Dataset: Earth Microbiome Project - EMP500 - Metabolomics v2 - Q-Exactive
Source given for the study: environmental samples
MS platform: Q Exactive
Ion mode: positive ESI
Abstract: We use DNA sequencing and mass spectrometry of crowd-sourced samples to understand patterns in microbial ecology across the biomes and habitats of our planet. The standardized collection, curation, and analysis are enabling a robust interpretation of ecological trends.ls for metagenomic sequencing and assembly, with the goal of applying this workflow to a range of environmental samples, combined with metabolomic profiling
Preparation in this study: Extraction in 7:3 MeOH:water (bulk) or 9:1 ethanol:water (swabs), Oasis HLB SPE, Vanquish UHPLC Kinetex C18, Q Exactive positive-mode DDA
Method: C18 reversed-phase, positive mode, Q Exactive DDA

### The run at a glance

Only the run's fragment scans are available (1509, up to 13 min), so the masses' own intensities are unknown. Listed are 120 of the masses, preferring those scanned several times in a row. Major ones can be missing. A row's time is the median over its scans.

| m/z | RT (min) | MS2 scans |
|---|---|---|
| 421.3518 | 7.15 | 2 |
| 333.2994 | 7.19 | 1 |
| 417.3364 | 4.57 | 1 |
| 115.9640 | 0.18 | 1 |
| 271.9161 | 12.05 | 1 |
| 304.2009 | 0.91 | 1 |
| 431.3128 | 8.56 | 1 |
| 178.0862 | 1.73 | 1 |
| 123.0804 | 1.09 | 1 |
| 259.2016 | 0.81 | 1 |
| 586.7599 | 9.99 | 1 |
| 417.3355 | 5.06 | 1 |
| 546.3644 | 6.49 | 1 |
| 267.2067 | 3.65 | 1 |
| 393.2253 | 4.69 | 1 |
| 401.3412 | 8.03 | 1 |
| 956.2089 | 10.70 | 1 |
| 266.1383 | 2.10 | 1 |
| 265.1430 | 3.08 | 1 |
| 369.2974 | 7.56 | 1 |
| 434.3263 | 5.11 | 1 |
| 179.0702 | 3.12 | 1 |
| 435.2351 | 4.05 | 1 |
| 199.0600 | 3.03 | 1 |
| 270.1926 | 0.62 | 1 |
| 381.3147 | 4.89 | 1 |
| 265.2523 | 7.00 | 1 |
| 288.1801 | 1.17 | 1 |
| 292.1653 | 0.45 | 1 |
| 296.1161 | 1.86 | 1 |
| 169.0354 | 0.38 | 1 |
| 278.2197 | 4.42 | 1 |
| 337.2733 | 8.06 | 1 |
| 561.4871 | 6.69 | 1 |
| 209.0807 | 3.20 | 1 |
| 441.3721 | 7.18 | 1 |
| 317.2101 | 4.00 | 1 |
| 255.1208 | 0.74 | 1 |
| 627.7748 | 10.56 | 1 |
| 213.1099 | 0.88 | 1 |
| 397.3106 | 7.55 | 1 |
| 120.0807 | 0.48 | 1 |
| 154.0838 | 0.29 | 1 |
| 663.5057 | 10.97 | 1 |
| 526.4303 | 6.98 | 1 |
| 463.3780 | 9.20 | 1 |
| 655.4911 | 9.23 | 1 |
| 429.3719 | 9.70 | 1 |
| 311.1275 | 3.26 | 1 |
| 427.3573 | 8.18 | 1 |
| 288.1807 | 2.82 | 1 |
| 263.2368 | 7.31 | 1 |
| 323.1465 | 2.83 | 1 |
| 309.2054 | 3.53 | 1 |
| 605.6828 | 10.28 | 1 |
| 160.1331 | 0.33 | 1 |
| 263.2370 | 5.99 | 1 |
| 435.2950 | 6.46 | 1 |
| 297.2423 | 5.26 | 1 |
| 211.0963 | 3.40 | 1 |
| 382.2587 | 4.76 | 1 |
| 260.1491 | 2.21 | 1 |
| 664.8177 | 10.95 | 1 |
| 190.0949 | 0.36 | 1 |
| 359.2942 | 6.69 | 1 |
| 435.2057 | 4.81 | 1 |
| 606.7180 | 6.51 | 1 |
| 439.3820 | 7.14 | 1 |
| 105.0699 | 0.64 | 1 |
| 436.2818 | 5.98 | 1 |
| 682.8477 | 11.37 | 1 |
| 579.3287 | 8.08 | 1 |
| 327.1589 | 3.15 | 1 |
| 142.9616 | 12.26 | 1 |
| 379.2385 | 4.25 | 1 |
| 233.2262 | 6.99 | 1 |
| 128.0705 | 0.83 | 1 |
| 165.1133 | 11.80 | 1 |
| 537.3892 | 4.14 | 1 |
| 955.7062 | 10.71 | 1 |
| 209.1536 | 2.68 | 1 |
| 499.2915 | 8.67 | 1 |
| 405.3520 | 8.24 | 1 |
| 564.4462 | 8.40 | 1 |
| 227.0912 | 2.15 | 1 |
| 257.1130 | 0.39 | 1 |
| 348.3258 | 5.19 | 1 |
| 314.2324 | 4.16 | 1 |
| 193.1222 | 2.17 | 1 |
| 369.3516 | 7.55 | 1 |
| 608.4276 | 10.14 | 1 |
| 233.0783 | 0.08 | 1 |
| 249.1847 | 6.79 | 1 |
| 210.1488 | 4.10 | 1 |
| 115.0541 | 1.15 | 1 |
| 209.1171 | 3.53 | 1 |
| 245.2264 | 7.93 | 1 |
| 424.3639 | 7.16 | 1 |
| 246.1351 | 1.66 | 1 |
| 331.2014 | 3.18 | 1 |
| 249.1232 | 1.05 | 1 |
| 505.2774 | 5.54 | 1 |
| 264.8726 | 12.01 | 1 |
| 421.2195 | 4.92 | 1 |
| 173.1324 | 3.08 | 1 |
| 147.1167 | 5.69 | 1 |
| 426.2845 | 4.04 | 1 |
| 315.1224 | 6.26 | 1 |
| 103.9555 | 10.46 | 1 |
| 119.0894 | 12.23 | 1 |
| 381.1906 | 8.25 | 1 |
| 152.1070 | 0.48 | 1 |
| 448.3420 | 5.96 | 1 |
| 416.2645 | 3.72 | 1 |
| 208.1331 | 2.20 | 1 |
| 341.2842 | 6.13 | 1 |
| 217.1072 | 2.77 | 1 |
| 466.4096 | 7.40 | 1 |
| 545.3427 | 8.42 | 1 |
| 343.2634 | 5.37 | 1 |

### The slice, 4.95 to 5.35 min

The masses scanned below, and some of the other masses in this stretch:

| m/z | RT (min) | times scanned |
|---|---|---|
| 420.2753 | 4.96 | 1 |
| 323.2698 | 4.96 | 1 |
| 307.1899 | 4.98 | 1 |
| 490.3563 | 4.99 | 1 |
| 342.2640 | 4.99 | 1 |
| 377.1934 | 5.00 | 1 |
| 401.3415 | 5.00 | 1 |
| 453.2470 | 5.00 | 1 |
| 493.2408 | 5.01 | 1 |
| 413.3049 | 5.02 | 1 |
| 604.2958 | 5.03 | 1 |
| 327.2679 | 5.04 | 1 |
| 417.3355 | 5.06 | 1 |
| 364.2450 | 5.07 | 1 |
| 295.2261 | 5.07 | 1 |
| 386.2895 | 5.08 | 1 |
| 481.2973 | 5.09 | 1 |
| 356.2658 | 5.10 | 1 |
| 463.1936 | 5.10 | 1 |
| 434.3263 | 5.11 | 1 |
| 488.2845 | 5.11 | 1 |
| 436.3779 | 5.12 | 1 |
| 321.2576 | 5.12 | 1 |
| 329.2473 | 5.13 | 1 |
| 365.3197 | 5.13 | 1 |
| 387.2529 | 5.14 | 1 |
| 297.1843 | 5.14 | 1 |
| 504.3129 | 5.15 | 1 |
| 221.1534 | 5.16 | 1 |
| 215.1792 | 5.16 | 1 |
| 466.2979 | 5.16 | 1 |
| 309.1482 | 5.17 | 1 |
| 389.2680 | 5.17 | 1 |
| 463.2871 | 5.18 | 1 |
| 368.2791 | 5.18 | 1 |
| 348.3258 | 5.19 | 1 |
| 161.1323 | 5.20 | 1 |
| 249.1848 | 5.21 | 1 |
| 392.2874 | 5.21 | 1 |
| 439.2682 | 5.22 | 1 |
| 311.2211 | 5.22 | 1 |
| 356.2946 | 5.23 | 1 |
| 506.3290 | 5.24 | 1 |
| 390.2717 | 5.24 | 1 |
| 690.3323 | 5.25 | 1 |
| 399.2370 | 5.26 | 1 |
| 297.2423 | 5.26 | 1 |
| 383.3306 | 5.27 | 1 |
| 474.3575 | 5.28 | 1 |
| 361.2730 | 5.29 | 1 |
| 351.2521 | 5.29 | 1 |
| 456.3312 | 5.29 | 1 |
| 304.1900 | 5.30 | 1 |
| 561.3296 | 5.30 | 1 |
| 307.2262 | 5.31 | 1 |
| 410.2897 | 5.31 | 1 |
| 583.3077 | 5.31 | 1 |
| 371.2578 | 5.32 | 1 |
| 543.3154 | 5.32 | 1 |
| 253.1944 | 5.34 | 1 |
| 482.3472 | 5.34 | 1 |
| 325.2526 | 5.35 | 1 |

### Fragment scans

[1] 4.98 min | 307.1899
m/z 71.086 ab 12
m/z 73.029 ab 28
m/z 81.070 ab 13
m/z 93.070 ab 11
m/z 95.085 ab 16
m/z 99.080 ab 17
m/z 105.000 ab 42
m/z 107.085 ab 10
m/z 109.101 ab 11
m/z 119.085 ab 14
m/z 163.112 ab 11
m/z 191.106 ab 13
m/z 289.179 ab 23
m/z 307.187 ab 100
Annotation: Neutral losses: H2O to 289.179. Fragments with one fitting formula: 163.112 C11H15O+, 119.085 C9H11+, 109.101 C8H13+, 107.085 C8H11+, 99.080 C6H11O+, 95.085 C7H11+, 93.070 C7H9+, 81.070 C6H9+, 73.029 C3H5O2+, 71.086 C5H11+.

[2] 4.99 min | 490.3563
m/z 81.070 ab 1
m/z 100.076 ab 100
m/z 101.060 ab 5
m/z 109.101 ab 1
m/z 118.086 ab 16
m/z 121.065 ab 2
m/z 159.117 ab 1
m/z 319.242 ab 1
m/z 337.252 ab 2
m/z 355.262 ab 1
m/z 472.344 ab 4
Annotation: Candidate ion formulas, none certain: C26H52NO5S+, score 0.81. The first would be C26H51NO5S as [M+H]+. Assuming C26H52NO5S+: fragments: 472.344 C26H50NO4S+, 118.086 C5H12NO2+, 101.060 C5H9O2+, 100.076 C5H10NO+.

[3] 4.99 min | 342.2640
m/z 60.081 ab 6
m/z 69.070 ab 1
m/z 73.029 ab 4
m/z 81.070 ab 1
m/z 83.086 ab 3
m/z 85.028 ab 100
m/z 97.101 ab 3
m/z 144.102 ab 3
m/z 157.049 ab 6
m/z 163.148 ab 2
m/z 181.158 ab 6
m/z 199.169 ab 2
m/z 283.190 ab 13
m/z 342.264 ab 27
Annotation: acylcarnitine; CAR 12:1; C19H35NO4; [M+H]+. Double-bond position and branching are not determined.
Peak assignments:
60.081 C3H10N+
85.028 C4H5O2+
157.049 C7H9O4+ loss of C12H27N
181.158 C12H21O+ loss of C7H15NO3
283.190 C16H27O4+ loss of C3H9N
342.264 precursor

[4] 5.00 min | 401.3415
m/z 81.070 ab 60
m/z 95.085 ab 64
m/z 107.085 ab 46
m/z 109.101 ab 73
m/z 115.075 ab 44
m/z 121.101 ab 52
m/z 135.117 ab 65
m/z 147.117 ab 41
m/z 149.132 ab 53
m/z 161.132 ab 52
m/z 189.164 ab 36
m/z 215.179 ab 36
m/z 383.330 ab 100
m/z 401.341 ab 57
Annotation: Neutral losses: H2O to 383.330. Fragments with one fitting formula: 161.132 C12H17+, 149.132 C11H17+, 147.117 C11H15+, 135.117 C10H15+, 121.101 C9H13+, 115.075 C6H11O2+, 109.101 C8H13+, 107.085 C8H11+, 95.085 C7H11+, 81.070 C6H9+.

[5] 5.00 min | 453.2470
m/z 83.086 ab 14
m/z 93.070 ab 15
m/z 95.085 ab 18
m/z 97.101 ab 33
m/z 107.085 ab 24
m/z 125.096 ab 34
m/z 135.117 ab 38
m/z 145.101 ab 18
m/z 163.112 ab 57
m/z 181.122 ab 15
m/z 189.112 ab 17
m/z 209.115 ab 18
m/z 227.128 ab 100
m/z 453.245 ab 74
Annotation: Possibly a dimer of the ion at 227.128. Candidate ion formulas, none certain: C24H37O8+, score 0.25. Fragments with one fitting formula: 163.112 C11H15O+, 145.101 C11H13+, 135.117 C10H15+, 125.096 C8H13O+, 107.085 C8H11+, 97.101 C7H13+, 95.085 C7H11+, 93.070 C7H9+, 83.086 C6H11+.

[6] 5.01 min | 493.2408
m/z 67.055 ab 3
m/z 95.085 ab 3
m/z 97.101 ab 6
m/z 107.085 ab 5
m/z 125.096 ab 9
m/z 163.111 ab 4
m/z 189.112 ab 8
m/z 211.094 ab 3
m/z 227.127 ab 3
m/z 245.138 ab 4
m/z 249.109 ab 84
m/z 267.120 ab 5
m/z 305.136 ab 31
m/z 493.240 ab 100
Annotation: Ion C24H38NaO9+, likely [M+Na]+ of C24H38O9; structure open.
Peak assignments:
97.101 C7H13+
107.085 C8H11+
125.096 C8H13O+
163.111 C11H15O+
189.112 C9H17O4+
245.138 C12H21O5+
249.109 C12H18NaO4+
267.120 C12H20NaO5+
305.136 C15H22NaO5+ loss of C9H16O4
493.240 precursor

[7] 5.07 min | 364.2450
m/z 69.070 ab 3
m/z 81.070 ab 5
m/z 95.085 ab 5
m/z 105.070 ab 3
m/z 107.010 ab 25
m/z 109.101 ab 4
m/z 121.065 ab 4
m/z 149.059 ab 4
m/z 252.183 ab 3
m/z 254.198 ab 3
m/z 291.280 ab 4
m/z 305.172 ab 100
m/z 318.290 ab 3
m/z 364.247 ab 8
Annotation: Comes out with scan 3, and together they fit one molecule, C19H35NO4, as [M+H]+ there and [M+Na]+ here. Tentatively the lipid CAR 12:1 (C19H35NO4, [M+Na]+). Another ion of the same compound would help confirm this.
Peak assignments:
81.070 C6H9+
95.085 C7H11+
107.010 C4H4NaO2+
109.101 C8H13+
121.065 C8H9O+
305.172 C16H26NaO4+ loss of C3H9N
364.247 precursor

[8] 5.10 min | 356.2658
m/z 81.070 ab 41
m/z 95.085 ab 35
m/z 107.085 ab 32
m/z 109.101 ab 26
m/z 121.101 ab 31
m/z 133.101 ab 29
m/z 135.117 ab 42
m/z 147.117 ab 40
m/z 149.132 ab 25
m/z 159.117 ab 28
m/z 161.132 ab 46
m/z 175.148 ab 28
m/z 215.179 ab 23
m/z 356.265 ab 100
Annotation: Composition C24H35O2+; not identified further. Likely class: Steroids and steroid derivatives. The selected precursor is its M+1 isotope peak.

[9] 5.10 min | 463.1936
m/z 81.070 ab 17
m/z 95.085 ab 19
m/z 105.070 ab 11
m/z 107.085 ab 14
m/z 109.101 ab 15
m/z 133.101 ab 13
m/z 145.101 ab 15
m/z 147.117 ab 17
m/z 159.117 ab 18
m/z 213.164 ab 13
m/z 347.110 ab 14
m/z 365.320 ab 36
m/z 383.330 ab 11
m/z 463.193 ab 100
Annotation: Ion formula probably C22H32NaO9+.
Peak assignments:
81.070 C6H9+
95.085 C7H11+
105.070 C8H9+
107.085 C8H11+
109.101 C8H13+
133.101 C10H13+
145.101 C11H13+
147.117 C11H15+
159.117 C12H15+
213.164 C16H21+
347.110 C16H20NaO7+ loss of C6H12O2
463.193 precursor

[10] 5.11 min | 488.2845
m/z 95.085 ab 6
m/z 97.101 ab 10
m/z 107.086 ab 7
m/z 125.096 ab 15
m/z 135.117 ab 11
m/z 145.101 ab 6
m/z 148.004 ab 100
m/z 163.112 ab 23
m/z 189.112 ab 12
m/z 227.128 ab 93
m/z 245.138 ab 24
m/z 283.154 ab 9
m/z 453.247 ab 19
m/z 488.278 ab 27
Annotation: Ion formula probably C24H42NO9+. Another ion of the same compound would help confirm this.
Peak assignments:
95.085 C7H11+
97.101 C7H13+
107.086 C8H11+
125.096 C8H13O+
135.117 C10H15+
145.101 C11H13+
163.112 C11H15O+
189.112 C9H17O4+
227.128 C12H19O4+
245.138 C12H21O5+
283.154 C15H23O5+
453.247 C24H37O8+ loss of H2O + NH3

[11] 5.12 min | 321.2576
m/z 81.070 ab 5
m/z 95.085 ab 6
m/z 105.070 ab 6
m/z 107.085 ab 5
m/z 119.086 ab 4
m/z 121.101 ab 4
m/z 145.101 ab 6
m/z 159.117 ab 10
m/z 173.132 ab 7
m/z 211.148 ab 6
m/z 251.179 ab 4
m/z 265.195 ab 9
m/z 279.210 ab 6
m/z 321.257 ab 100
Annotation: Ion formula probably C24H33+. This spectrum alone may not be enough to confirm it.
Candidates for C24H36O2 [M+H-2H2O]+, with the chance of each:
CC12CCC(O)CC1=CC(O)C1C2CCC2(C)C(C3=CCCC3)CCC12 (23%)
CC#CC(C)(O)C1CCC2C3CC=C4CC(O)CCC4(C)C3CCC21C (5%)
CC12CCC(C3=CCCC3)CC1=CC(O)C1C2CCC2(C)C(O)CCC12 (5%)
none of these (67%)
Peak assignments:
81.070 C6H9+
95.085 C7H11+
105.070 C8H9+
107.085 C8H11+
119.086 C9H11+
121.101 C9H13+
145.101 C11H13+ loss of C13H20
159.117 C12H15+ loss of C12H18
173.132 C13H17+ loss of C11H16
211.148 C16H19+ loss of C8H14
251.179 C19H23+ loss of C5H10
265.195 C20H25+ loss of C4H8
279.210 C21H27+ loss of C3H6
321.257 precursor

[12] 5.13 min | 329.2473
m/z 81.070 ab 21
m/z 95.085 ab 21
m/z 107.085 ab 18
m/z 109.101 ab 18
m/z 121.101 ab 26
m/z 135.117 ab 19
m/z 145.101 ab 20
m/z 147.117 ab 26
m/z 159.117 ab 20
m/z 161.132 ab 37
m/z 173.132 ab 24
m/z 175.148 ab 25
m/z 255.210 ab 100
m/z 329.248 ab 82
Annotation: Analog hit: Androsterone | CC12CCC3C(CCC4CC(O)CCC43C)C1CCC2=O | [M+H-H2O]+ | delta +56.0262 | +C3H4O. 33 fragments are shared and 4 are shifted. That gives C22H33O2+. The link is tentative.
Peak assignments:
81.070 C6H9+
95.085 C7H11+
107.085 C8H11+
109.101 C8H13+
121.101 C9H13+
135.117 C10H15+ loss of C12H18O2
145.101 C11H13+ loss of C11H20O2
147.117 C11H15+ loss of C11H18O2
159.117 C12H15+ loss of C10H18O2
161.132 C12H17+ loss of C10H16O2
173.132 C13H17+ loss of C9H16O2
175.148 C13H19+ loss of C9H14O2
255.210 C19H27+ loss of C3H6O2
329.248 precursor

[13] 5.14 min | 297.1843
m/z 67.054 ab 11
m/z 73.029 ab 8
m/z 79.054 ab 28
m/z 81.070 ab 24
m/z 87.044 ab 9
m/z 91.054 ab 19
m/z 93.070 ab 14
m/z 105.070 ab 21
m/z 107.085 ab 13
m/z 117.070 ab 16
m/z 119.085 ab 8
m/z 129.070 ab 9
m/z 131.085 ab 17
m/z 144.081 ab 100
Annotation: Ion formula probably C20H25O2+.
Candidates for C20H24O2 [M+H]+, with the chance of each:
Exemestane, C=C1CC2C(CCC3(C)C(=O)CCC23)C2(C)C=CC(=O)C=C12 (38%)
none of these (62%)
Peak assignments:
67.054 C5H7+
73.029 C3H5O2+
79.054 C6H7+
81.070 C6H9+
87.044 C4H7O2+
91.054 C7H7+
93.070 C7H9+
105.070 C8H9+ loss of C12H16O2
107.085 C8H11+ loss of C12H14O2
117.070 C9H9+ loss of C11H16O2
119.085 C9H11+ loss of C11H14O2
129.070 C10H9+ loss of C10H16O2
131.085 C10H11+ loss of C10H14O2

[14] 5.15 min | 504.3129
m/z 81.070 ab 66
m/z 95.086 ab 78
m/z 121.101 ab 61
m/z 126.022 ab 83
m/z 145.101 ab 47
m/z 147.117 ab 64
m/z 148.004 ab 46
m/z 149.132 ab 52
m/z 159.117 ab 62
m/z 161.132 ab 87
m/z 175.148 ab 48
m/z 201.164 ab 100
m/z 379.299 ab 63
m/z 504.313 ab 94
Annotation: Level 3: related to the [M+H-2H2O]+ ion of Tauro-Obeticholic acid, CCC1C(O)C2C3CCC(C(C)CCC(=O)NCCS(=O)(=O)O)C3(C)CCC2C2(C)CCC(O)CC12, with +C (+12.0000 Da). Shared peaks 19, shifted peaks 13. Ion formula C29H46NO4S+. The formula is firmer than the structure.
Peak assignments:
81.070 C6H9+
95.086 C7H11+
121.101 C9H13+
126.022 C2H8NO3S+
145.101 C11H13+
147.117 C11H15+
149.132 C11H17+
159.117 C12H15+
161.132 C12H17+
175.148 C13H19+
201.164 C15H21+
379.299 C27H39O+ loss of C2H7NO3S
504.313 precursor

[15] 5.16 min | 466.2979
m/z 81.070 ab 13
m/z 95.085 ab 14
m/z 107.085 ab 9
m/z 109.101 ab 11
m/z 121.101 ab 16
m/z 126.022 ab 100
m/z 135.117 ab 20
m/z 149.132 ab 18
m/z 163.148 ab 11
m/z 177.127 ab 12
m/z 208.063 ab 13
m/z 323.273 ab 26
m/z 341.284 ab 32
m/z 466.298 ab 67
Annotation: [M+H-H2O]+, C26H45NO5S, CC(CCC(=O)NCCS(=O)(=O)O)C1CCC2C3CCC4CC(O)CCC4(C)C3CCC12C, Taurolithocholic acid [level 2]. Class: Steroids and steroid derivatives.
Peak assignments:
81.070 C6H9+
95.085 C7H11+
107.085 C8H11+
109.101 C8H13+
121.101 C9H13+
126.022 C2H8NO3S+
135.117 C10H15+
149.132 C11H17+
163.148 C12H19+
177.127 C12H17O+
208.063 C7H14NO4S+ (piece *C(C)CCC(=O)NCCS(=O)(=O)O)
323.273 C24H35+
341.284 C24H37O+ loss of C2H7NO3S
466.298 precursor

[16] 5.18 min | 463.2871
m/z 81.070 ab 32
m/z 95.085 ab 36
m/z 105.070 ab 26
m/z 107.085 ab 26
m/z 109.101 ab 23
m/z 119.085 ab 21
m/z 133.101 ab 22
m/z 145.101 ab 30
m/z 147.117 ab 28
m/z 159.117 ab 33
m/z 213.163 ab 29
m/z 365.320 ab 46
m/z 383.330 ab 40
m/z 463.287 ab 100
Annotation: Ion C27H43O4S+, likely [M+H-2H2O]+ of C27H46O6S; structure open. Likely class: Steroids and steroid derivatives.
Peak assignments:
81.070 C6H9+
95.085 C7H11+
105.070 C8H9+
107.085 C8H11+
109.101 C8H13+
119.085 C9H11+
133.101 C10H13+
145.101 C11H13+
147.117 C11H15+
159.117 C12H15+
213.163 C16H21+
365.320 C27H41+ loss of H2O4S
383.330 C27H43O+ loss of SO3
463.287 precursor

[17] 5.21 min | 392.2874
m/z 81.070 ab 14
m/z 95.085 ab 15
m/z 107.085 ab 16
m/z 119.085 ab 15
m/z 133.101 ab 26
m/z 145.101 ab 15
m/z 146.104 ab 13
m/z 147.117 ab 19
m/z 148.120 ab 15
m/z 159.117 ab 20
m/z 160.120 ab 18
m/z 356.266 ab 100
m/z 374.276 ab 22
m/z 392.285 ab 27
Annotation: Neutral losses: H2O to 374.276, 2 H2O to 356.266. Fragments with one fitting formula: 159.117 C12H15+, 147.117 C11H15+, 145.101 C11H13+, 133.101 C10H13+, 119.085 C9H11+, 107.085 C8H11+, 95.085 C7H11+, 81.070 C6H9+.

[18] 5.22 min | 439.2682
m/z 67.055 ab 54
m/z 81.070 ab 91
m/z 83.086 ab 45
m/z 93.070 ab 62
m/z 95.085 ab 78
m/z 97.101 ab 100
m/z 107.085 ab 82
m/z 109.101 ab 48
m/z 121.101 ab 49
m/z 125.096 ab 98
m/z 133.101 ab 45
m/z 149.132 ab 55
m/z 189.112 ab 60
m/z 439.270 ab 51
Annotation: Ion formula probably C24H39O7+. Another ion of the same compound would help confirm this.
Peak assignments:
67.055 C5H7+
81.070 C6H9+
83.086 C6H11+
93.070 C7H9+
95.085 C7H11+
97.101 C7H13+
107.085 C8H11+
109.101 C8H13+
121.101 C9H13+
125.096 C8H13O+
133.101 C10H13+
149.132 C11H17+
189.112 C9H17O4+
439.270 precursor

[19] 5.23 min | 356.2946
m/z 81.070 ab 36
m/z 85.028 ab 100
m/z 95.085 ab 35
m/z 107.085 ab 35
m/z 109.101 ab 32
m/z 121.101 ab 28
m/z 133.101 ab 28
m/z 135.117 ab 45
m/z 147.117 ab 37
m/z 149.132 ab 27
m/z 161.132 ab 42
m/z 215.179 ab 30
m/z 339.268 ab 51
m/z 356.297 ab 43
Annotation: Ion C24H38NO+, likely [M+H-2H2O]+ of C24H41NO3; structure open. Likely class: Steroids and steroid derivatives.
Candidates, with the chance of each:
CC(CCC(N)=O)C1CCC2C3CC(O)C4CC(O)CCC4(C)C3CCC12C as [M+H-2H2O]+ (in silico) (8%)
CC(CCC(N)=O)C1CCC2C3C(O)CC4CC(O)CCC4(C)C3CCC12C as [M+H-2H2O]+ (4%)
CC(CCC(N)=O)C1CCC2C3CC=C4CC(O)CCC4(C)C3CCC12C as [M+H-H2O]+ (3%)
none of these (85%)
Peak assignments:
81.070 C6H9+
95.085 C7H11+
107.085 C8H11+
109.101 C8H13+
121.101 C9H13+
133.101 C10H13+
135.117 C10H15+
147.117 C11H15+
149.132 C11H17+
161.132 C12H17+ loss of C12H21NO
215.179 C16H23+ loss of C8H15NO
339.268 C24H35O+ loss of NH3
356.297 precursor

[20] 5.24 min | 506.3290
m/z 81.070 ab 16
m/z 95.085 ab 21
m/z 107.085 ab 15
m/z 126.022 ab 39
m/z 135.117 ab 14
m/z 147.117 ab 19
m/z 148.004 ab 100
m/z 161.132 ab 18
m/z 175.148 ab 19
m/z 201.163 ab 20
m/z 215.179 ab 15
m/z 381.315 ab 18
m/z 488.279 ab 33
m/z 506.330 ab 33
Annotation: Ion C29H48NO4S+, likely [M+H-2H2O]+ of C29H51NO6S; structure open. Likely class: Steroids and steroid derivatives. This scan alone may not settle the call.
Candidates for C29H51NO6S [M+H-2H2O]+, with the chance of each:
3alpha,7alpha-dihydroxy-5beta-cholestan-26-oyl taurine, CC(CCCC(C)C1CCC2C3C(O)CC4CC(O)CCC4(C)C3CCC12C)C(=O)NCCS(=O)(=O)O (39%)
none of these (61%)
Peak assignments:
81.070 C6H9+
95.085 C7H11+
107.085 C8H11+
126.022 C2H8NO3S+
135.117 C10H15+
147.117 C11H15+
161.132 C12H17+
175.148 C13H19+
201.163 C15H21+
215.179 C16H23+
381.315 C27H41O+ loss of C2H7NO3S
506.330 precursor

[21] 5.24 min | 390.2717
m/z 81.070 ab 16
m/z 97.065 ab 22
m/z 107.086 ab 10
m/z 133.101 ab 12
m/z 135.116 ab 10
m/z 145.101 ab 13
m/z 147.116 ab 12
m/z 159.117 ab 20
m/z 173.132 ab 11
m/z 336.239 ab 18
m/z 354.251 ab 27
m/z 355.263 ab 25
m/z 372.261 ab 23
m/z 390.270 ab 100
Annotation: Ion C24H37O4+, likely [M+H]+ of C24H36O4; structure open. Likely class: Steroids and steroid derivatives. The selected precursor is its M+1 isotope peak.

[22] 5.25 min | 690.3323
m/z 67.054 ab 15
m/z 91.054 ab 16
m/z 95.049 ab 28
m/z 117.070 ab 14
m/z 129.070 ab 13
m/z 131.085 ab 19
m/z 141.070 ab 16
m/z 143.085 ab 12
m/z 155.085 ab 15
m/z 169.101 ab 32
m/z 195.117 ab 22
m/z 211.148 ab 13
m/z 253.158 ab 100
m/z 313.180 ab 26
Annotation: Ion C32H52NO15+, likely [M+NH4]+ of C32H48O15; structure open.
Peak assignments:
67.054 C5H7+
91.054 C7H7+
95.049 C6H7O+
117.070 C9H9+
129.070 C10H9+
131.085 C10H11+
141.070 C11H9+
143.085 C11H11+
155.085 C12H11+
169.101 C13H13+
195.117 C15H15+
211.148 C16H19+
253.158 C18H21O+
313.180 C20H25O3+

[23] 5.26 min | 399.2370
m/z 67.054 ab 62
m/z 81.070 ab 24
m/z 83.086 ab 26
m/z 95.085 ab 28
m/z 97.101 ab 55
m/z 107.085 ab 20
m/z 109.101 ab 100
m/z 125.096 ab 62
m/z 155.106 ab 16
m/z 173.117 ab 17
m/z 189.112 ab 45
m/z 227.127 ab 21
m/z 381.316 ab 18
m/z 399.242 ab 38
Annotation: Ion C21H35O7+, likely [M+H]+ of C21H34O7; structure open. This scan alone may not settle the call.
Peak assignments:
67.054 C5H7+
81.070 C6H9+
83.086 C6H11+
95.085 C7H11+
97.101 C7H13+
107.085 C8H11+
109.101 C8H13+
125.096 C8H13O+
155.106 C9H15O2+
173.117 C9H17O3+
189.112 C9H17O4+
227.127 C12H19O4+ loss of C9H16O3
399.242 precursor

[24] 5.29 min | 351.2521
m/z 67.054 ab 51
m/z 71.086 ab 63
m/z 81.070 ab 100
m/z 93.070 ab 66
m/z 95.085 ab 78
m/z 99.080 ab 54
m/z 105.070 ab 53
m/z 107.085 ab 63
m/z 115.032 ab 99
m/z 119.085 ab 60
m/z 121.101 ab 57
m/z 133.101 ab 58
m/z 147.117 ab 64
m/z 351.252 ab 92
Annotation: Tentatively the lipid MG 18:3;O (C21H36O5, [M+H-H2O]+).
Peak assignments:
67.054 C5H7+
71.086 C5H11+
81.070 C6H9+
93.070 C7H9+
95.085 C7H11+
99.080 C6H11O+
105.070 C8H9+
107.085 C8H11+
119.085 C9H11+
121.101 C9H13+
133.101 C10H13+
147.117 C11H15+
351.252 precursor

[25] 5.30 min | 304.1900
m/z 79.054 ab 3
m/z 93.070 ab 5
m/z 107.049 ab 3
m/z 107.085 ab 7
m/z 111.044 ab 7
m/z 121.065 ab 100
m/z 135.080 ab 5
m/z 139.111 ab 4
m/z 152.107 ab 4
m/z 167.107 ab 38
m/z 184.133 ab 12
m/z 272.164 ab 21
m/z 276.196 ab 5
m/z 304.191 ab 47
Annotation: Composition C18H26NO3+; not identified further.
Peak assignments:
93.070 C7H9+
107.085 C8H11+ loss of C10H15NO3
111.044 C6H7O2+ loss of C12H19NO
121.065 C8H9O+ loss of C10H17NO2
135.080 C9H11O+ loss of C9H15NO2
152.107 C9H14NO+ loss of C9H12O2
167.107 C10H15O2+ loss of C8H11NO
184.133 C10H18NO2+ loss of C8H8O
272.164 C17H22NO2+ loss of CH4O
276.196 C17H26NO2+ loss of CO
304.191 precursor

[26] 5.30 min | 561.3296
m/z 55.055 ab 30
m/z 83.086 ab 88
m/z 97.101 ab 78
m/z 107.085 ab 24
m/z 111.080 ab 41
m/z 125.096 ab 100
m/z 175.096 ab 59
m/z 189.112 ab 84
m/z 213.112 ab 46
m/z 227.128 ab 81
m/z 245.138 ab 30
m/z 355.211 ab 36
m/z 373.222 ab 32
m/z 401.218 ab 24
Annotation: Candidate ion formulas, none certain: C29H45N4O7+, score 0.18; C27H50N2O8P+, score 0.12. Fragments with one fitting formula: 125.096 C8H13O+, 111.080 C7H11O+, 107.085 C8H11+, 97.101 C7H13+, 83.086 C6H11+, 55.055 C4H7+.

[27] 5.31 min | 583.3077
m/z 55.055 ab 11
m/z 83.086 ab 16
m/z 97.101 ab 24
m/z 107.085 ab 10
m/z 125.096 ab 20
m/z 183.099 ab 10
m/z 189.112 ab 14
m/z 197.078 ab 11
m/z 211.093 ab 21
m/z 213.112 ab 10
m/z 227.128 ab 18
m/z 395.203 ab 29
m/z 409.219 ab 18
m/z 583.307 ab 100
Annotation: Ion formula probably C28H48NaO11+.
Peak assignments:
55.055 C4H7+
83.086 C6H11+
97.101 C7H13+
107.085 C8H11+
125.096 C8H13O+
183.099 C8H16NaO3+
189.112 C9H17O4+
197.078 C8H14NaO4+
211.093 C9H16NaO4+
213.112 C11H17O4+
227.128 C12H19O4+
395.203 C19H32NaO7+ loss of C9H16O4
409.219 C20H34NaO7+ loss of C8H14O4
583.307 precursor

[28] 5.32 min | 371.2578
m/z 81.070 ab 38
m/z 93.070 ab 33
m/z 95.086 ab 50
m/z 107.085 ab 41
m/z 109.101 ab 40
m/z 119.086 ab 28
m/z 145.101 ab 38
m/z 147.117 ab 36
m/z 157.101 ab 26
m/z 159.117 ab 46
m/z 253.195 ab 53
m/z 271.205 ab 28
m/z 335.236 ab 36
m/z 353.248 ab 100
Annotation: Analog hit: Deoxycholic acid | CC(CCC(=O)O)C1CCC2C3CCC4CC(O)CCC4(C)C3CC(O)C12C | [M+H-H2O]+ | delta -4.0313 | -H4. (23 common, 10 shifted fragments) That gives C24H35O3+. The link is tentative.
Peak assignments:
81.070 C6H9+
93.070 C7H9+
95.086 C7H11+
107.085 C8H11+
109.101 C8H13+
119.086 C9H11+
145.101 C11H13+
147.117 C11H15+
157.101 C12H13+
159.117 C12H15+
335.236 C24H31O+ loss of 2 H2O
353.248 C24H33O2+ loss of H2O

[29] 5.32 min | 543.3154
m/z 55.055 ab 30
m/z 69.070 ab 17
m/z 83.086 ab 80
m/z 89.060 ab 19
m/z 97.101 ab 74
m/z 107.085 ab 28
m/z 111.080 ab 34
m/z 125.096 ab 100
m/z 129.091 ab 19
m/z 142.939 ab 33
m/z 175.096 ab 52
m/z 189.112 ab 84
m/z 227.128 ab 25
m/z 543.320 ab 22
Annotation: Ion formula probably C28H47O10+. This scan alone may not settle the call.
Peak assignments:
55.055 C4H7+
69.070 C5H9+
83.086 C6H11+
89.060 C4H9O2+
97.101 C7H13+
107.085 C8H11+
111.080 C7H11O+
125.096 C8H13O+
129.091 C7H13O2+
175.096 C8H15O4+
189.112 C9H17O4+
227.128 C12H19O4+
543.320 precursor

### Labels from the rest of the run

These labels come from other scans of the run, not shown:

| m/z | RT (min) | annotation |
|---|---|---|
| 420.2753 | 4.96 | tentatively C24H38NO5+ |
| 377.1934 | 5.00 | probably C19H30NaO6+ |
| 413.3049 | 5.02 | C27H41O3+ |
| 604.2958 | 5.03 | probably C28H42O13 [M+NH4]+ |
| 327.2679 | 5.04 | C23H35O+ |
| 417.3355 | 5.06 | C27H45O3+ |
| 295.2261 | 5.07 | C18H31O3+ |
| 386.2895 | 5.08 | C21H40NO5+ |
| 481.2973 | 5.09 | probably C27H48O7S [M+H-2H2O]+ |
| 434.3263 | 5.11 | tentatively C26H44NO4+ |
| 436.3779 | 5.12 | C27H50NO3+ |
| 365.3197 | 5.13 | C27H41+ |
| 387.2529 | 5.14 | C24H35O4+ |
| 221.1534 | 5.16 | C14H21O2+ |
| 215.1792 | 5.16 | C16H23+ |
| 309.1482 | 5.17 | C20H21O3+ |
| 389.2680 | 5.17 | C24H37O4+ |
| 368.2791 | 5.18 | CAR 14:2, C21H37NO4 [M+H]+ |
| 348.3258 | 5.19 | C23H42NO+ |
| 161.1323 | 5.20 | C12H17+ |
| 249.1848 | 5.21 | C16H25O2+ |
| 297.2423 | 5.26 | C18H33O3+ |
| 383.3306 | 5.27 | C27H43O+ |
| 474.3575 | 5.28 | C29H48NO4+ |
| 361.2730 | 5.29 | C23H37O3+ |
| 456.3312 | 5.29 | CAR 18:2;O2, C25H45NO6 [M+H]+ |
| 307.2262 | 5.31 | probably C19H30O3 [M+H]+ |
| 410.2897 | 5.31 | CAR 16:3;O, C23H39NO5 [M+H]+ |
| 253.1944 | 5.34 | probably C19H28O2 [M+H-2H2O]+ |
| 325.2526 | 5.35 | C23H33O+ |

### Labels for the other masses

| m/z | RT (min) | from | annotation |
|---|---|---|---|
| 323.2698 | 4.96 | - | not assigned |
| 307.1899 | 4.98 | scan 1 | not assigned |
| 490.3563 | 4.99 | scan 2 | not assigned |
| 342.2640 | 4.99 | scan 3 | CAR 12:1, C19H35NO4 [M+H]+ |
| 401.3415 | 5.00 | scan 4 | not assigned |
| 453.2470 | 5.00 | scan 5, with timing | probably [M+H-H2O]+ of the molecule that gives 493.2408 (C24H38O9) |
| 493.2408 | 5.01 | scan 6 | probably C24H38O9 [M+Na]+ |
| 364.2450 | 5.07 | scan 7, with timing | probably [M+Na]+ of the molecule that gives 342.2640 (CAR 12:1) |
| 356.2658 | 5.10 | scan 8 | perhaps an isotope peak of C24H35O2+ |
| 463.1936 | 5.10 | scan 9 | tentatively C22H32NaO9+ |
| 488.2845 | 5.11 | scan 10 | tentatively C24H42NO9+ |
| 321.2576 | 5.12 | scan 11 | tentatively C24H33+ |
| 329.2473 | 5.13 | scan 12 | C22H33O2+ |
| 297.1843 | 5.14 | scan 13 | tentatively C20H25O2+ |
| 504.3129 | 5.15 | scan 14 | C29H46NO4S+ |
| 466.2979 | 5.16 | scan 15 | putatively Taurolithocholic acid, C26H45NO5S [M+H-H2O]+ |
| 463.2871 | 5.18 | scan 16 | probably C27H46O6S [M+H-2H2O]+ |
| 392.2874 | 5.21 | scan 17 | not assigned |
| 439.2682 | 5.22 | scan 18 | tentatively C24H39O7+ |
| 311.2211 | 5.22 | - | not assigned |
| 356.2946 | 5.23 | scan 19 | probably C24H41NO3 [M+H-2H2O]+ |
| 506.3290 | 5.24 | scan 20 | probably C29H51NO6S [M+H-2H2O]+ |
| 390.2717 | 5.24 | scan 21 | perhaps an isotope peak of C24H37O4+ |
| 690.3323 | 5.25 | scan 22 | probably C32H48O15 [M+NH4]+ |
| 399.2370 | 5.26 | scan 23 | probably C21H34O7 [M+H]+ |
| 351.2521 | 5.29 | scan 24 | tentatively MG 18:3;O, C21H36O5 [M+H-H2O]+ |
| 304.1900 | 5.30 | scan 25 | C18H26NO3+ |
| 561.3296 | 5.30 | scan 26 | not assigned |
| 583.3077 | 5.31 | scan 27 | tentatively C28H48NaO11+ |
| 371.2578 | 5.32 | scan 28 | C24H35O3+ |
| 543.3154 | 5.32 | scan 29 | tentatively C28H47O10+ |
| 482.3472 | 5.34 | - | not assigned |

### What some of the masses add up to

- At 4.99 min, 2 masses probably come from one molecule, CAR 12:1 (C19H35NO4): 342.2640 [M+H]+ and 364.2450 [M+Na]+.
- At 5.01 min, 2 masses probably come from one molecule, C24H38O9: 493.2408 [M+Na]+ and 453.2470 [M+H-H2O]+.